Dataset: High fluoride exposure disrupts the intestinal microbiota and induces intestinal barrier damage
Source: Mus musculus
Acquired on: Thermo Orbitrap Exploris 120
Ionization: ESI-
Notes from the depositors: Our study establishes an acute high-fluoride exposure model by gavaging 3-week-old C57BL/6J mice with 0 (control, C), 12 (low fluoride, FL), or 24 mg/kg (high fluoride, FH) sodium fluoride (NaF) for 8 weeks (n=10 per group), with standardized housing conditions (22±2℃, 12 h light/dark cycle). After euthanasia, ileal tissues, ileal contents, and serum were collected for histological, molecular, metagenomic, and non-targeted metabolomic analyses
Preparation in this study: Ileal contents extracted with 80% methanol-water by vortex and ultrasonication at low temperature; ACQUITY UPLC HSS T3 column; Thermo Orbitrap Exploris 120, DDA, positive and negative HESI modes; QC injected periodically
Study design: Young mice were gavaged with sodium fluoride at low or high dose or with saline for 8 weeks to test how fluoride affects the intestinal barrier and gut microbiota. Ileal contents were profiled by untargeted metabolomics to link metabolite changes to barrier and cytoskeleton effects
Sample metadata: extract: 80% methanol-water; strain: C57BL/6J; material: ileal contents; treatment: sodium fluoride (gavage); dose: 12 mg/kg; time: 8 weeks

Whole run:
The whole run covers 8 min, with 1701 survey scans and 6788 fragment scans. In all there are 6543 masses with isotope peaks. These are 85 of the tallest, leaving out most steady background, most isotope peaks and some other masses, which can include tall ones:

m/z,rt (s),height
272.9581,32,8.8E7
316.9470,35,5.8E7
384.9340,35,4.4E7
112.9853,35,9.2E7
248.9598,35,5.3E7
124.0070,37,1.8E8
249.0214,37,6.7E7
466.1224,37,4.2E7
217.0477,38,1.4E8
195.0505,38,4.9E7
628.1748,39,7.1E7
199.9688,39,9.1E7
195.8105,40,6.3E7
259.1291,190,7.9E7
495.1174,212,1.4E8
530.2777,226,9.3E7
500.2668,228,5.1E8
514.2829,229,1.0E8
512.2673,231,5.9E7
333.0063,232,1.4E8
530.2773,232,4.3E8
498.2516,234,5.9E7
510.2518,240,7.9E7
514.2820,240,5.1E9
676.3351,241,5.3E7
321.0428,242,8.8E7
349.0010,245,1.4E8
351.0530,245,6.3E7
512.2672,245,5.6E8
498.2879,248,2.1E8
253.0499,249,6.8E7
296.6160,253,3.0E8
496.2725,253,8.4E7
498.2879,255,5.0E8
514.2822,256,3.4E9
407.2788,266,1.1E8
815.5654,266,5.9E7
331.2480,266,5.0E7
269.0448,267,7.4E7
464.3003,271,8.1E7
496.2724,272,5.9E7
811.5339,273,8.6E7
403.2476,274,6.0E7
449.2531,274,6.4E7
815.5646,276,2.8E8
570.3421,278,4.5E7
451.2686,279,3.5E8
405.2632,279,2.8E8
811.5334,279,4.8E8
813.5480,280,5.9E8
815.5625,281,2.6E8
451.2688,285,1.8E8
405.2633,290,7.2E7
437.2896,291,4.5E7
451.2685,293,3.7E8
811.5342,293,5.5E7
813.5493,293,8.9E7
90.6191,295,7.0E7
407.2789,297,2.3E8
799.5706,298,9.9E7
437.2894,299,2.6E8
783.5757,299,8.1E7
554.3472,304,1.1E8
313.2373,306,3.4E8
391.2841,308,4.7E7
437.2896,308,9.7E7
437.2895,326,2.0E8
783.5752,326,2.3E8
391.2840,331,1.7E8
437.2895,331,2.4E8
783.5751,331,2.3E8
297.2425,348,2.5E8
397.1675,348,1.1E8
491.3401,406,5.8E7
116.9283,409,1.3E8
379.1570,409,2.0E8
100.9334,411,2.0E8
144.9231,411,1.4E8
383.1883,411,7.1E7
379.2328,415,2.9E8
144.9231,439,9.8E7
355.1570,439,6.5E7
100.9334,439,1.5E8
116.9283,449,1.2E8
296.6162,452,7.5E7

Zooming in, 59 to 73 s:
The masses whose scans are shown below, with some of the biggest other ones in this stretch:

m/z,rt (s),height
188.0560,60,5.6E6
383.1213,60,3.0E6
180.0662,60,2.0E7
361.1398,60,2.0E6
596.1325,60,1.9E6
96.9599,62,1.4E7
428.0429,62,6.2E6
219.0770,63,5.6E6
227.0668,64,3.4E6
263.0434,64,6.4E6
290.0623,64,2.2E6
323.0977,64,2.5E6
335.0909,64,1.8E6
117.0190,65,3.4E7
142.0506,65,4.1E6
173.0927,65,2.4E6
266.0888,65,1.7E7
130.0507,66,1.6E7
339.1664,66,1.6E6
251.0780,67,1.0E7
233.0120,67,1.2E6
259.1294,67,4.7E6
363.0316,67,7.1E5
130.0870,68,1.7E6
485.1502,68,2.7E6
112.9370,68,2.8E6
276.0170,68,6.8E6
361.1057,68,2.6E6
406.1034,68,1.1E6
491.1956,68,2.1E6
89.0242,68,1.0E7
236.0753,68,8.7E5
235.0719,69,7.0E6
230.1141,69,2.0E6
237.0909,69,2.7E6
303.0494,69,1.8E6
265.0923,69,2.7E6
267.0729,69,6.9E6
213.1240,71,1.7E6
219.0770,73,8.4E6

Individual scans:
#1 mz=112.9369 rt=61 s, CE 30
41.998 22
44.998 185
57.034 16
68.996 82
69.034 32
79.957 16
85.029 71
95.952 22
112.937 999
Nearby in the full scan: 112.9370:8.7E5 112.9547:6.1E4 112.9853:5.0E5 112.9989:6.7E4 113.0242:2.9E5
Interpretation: No confident formula. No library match. The spectrum may be mixed.

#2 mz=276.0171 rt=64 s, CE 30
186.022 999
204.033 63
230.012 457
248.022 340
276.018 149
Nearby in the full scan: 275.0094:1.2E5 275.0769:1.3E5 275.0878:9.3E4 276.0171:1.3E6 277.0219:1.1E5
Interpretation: Best ion formula, uncertain: C9H10NO7S-.
Annotated peaks: 276.018 C9H10NO7S- precursor | 248.022 C8H10NO6S- (loss of CO) | 230.012 C8H8NO5S- (loss of CH2O2) | 204.033 C7H10NO4S- (loss of C2O3) | 186.022 C7H8NO3S- (loss of C2H2O4)

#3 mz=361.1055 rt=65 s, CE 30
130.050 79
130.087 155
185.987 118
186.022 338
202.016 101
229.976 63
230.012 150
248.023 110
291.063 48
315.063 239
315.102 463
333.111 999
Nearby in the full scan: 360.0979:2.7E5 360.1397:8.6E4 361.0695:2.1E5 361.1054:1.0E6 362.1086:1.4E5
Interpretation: Neutral losses: CO to 333.111, C2H6O to 315.063. No confident formula. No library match.

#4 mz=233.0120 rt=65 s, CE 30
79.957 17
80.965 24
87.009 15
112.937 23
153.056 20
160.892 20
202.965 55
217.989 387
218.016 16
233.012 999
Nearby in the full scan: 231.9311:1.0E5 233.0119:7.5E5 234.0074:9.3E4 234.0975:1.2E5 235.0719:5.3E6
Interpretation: C8H9O6S-; most likely C8H10O6S as [M-H]-. No structure assigned.
Annotated peaks: 233.012 C8H9O6S- precursor | 217.989 C7H6O6S-• | 153.056 C8H9O3- (loss of SO3) | 87.009 C3H3O3- | 80.965 HO3S-

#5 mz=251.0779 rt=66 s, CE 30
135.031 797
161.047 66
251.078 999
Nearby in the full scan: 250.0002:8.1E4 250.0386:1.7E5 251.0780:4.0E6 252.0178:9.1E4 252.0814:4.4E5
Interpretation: The ion is C10H11N4O4-. Likely class: Purine nucleosides.
Annotated peaks: 251.078 C10H11N4O4- precursor | 161.047 C7H5N4O- (loss of C3H6O3) | 135.031 C5H3N4O-

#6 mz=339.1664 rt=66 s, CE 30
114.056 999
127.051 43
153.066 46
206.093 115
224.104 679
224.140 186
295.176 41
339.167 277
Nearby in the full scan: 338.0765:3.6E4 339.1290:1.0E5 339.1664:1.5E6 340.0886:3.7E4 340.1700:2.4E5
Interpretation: The ion is C15H23N4O5-. Likely class: Polypeptides.
Annotated peaks: 339.167 C15H23N4O5- precursor | 295.176 C14H23N4O3- (loss of CO2) | 224.140 C11H18N3O2- | 224.104 C10H14N3O3- | 206.093 C10H12N3O2- | 153.066 C7H9N2O2- | 127.051 C5H7N2O2- | 114.056 C5H8NO2-

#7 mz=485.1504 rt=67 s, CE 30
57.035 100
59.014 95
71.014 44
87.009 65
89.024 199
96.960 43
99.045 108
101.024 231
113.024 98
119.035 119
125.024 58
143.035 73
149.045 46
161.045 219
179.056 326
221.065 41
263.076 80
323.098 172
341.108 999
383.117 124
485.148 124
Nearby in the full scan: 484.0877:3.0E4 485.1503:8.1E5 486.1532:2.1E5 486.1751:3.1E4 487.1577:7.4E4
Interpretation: The ion is C18H29O15-.
Annotated peaks: 485.148 C18H29O15- precursor | 341.108 C12H21O11- | 323.098 C12H19O10- | 263.076 C10H15O8- | 221.065 C8H13O7- | 179.056 C6H11O6- | 161.045 C6H9O5- | 149.045 C5H9O5- | 143.035 C6H7O4- | 125.024 C6H5O3- | 119.035 C4H7O4- | 113.024 C5H5O3- | 101.024 C4H5O3- | 99.045 C5H7O2- | 89.024 C3H5O3- | 87.009 C3H3O3- | 71.014 C3H3O2- | 59.014 C2H3O2- | 57.035 C3H5O-

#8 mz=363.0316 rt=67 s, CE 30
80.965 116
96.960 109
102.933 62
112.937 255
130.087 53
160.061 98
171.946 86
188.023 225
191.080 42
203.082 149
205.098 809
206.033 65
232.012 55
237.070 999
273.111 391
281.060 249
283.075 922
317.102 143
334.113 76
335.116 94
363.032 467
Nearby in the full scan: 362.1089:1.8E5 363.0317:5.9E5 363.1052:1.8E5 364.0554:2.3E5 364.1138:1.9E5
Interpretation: Neutral losses: SO3 to 283.075. Formula candidates: C12H15N2O7S2-, score 0.58. The first would be C12H16N2O7S2 as [M-H]-. Assuming C12H15N2O7S2-: assigned product ions: 283.075 C12H15N2O4S-, 281.060 C12H13N2O4S-, 237.070 C11H13N2O2S-, 205.098 C11H13N2O2-, 203.082 C11H11N2O2-, 188.023 C3H10NO6S-, 160.061 C6H10NO4-, 130.087 C6H12NO2-, 112.937 HO3S2-, 96.960 HO4S-, 80.965 HO3S-. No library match.

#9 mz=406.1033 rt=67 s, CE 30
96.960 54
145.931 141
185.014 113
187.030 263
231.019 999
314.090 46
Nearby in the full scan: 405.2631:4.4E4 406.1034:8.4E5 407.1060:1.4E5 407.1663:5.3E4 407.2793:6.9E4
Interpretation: Formula candidates: C21H16N3O6-, score 0.65. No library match.

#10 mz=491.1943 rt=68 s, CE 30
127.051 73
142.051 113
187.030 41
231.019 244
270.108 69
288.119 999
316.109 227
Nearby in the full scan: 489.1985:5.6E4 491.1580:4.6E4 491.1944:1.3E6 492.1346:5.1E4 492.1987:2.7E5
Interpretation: No confident formula. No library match.

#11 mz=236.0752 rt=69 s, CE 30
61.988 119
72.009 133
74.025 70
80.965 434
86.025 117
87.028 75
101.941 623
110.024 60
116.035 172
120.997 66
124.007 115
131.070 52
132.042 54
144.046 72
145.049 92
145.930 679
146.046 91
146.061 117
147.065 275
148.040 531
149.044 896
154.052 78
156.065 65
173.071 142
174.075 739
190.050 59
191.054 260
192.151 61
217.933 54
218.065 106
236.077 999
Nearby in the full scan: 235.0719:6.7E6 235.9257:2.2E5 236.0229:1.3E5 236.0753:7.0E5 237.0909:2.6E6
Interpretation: The ion is C11H11N2O4-. What was isolated is the M+1 isotope of that ion.

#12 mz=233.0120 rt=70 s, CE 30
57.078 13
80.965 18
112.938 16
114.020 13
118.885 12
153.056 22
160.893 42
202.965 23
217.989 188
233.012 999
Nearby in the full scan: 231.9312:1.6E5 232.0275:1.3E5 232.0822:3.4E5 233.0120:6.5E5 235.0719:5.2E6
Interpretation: C8H9O6S-; most likely C8H10O6S as [M-H]-. No structure assigned.
Annotated peaks: 233.012 C8H9O6S- precursor | 217.989 C7H6O6S-• | 153.056 C8H9O3- (loss of SO3) | 80.965 HO3S-

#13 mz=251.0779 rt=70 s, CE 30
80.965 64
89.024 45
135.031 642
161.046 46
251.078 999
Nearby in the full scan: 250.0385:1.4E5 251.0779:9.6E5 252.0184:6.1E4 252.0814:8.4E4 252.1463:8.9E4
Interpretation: The ion is C10H11N4O4-. This scan alone may not settle the call.
Annotated peaks: 251.078 C10H11N4O4- precursor | 161.046 C7H5N4O- (loss of C3H6O3) | 135.031 C5H3N4O- | 89.024 C3H5O3-

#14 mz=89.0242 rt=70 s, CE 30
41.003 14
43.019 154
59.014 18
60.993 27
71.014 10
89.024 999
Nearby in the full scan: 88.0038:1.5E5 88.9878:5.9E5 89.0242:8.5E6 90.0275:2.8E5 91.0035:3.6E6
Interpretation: The ion is C3H5O3-. May be an in-source fragment.
Annotated peaks: 89.024 C3H5O3- precursor | 71.014 C3H3O2- (loss of H2O) | 60.993 CHO3- (loss of C2H4) | 59.014 C2H3O2- (loss of CH2O) | 43.019 C2H3O- (loss of CH2O2) | 41.003 C2HO- (loss of CH4O2)

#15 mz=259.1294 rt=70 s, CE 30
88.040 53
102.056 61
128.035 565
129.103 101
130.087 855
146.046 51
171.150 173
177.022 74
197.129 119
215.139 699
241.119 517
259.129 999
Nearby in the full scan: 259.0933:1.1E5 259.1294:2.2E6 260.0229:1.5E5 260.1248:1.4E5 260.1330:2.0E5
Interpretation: The ion is C11H19N2O5-. Likely class: Carboxylic acids and derivatives.
Annotated peaks: 259.129 C11H19N2O5- precursor | 241.119 C11H17N2O4- (loss of H2O) | 215.139 C10H19N2O3- (loss of CO2) | 197.129 C10H17N2O2- (loss of CH2O3) | 171.150 C9H19N2O- (loss of C2O4) | 146.046 C5H8NO4- | 130.087 C6H12NO2- | 129.103 C6H13N2O- | 128.035 C5H6NO3- | 102.056 C4H8NO2- | 88.040 C3H6NO2-

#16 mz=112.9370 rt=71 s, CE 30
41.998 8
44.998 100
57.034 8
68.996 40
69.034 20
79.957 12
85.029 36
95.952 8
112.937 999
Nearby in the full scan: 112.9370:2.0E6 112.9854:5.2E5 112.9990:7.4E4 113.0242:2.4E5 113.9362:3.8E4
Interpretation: No confident formula. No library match.

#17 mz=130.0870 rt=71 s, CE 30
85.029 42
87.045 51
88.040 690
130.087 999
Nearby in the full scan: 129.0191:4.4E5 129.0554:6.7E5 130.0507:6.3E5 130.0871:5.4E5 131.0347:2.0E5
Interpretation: Appears at about the same time as scan 15, which has this ion among its fragments, so it may be a piece broken off in the ion source. Going by this scan only: C6H12NO2-; most likely C6H13NO2 as [M-H]-. No structure assigned. Likely class: Carboxylic acids and derivatives.
Candidates for C6H13NO2 [M-H]-, with the chance of each: Leucine, CC(C)CC(N)C(=O)O (0.11) | 2-(propan-2-ylamino)propanoic acid, CC(C)NC(C)C(=O)O (0.06) | Isoleucine, CCC(C)C(N)C(=O)O (0.04) | not listed (0.79)
Annotated peaks: 130.087 C6H12NO2- precursor | 88.040 C3H6NO2- (loss of C3H6) | 87.045 C4H7O2- (loss of C2H5N) | 85.029 C4H5O2- (loss of C2H7N)

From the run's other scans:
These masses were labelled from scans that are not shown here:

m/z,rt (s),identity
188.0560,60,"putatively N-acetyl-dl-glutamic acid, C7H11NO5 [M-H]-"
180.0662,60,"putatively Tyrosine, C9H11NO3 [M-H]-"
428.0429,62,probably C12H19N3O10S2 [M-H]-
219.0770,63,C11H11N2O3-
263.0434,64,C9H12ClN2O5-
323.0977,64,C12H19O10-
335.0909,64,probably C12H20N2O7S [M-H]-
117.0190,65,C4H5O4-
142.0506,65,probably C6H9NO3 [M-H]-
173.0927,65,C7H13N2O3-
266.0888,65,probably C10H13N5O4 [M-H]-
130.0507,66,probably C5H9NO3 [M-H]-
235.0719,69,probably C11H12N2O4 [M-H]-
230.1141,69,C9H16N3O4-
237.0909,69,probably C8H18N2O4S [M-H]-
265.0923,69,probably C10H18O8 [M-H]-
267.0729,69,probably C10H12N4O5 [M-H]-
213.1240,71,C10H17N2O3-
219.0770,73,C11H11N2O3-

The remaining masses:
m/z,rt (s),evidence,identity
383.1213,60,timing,probably [2M+Na-2H]- of the molecule that gives 180.0662 (putatively Tyrosine)
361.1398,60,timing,probably [2M-H]- of the molecule that gives 180.0662 (putatively Tyrosine)
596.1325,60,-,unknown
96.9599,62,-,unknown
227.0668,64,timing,probably [M-H]- of the molecule that gives 263.0434 (C9H12N2O5)
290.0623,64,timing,probably [M+NO3]- of the molecule that gives 263.0434 (C9H12N2O5)
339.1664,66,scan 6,C15H23N4O5-
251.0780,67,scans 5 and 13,C10H11N4O4-
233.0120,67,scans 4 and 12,probably C8H10O6S [M-H]-
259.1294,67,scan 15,C11H19N2O5-
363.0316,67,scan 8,unknown
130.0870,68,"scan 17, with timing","C6H12NO2-, probably an in-source fragment of the molecule that gives 259.1294 (C11H19N2O5-)"
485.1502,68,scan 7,C18H29O15-
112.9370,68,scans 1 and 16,unknown
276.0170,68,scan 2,tentatively C9H10NO7S-
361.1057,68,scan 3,unknown
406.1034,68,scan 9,unknown
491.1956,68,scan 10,unknown
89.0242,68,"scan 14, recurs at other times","C3H5O3- (perhaps background, or a peak's tail)"
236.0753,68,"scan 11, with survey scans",probably an isotope peak of 235.0719
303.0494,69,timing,probably [M+Cl]- of the molecule that gives 267.0729 (C10H12N4O5)

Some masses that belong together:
- At 60 s, 3 masses probably come from one molecule, putatively Tyrosine (C9H11NO3): 180.0662 [M-H]-, 361.1398 [2M-H]- and 383.1213 [2M+Na-2H]-.
- At 64 s, 3 masses probably come from one molecule, C9H12N2O5: 263.0434 [M+Cl]-, 227.0668 [M-H]- and 290.0623 [M+NO3]-.
- At 69 s, 2 masses probably come from one molecule, C10H12N4O5: 267.0729 [M-H]- and 303.0494 [M+Cl]-.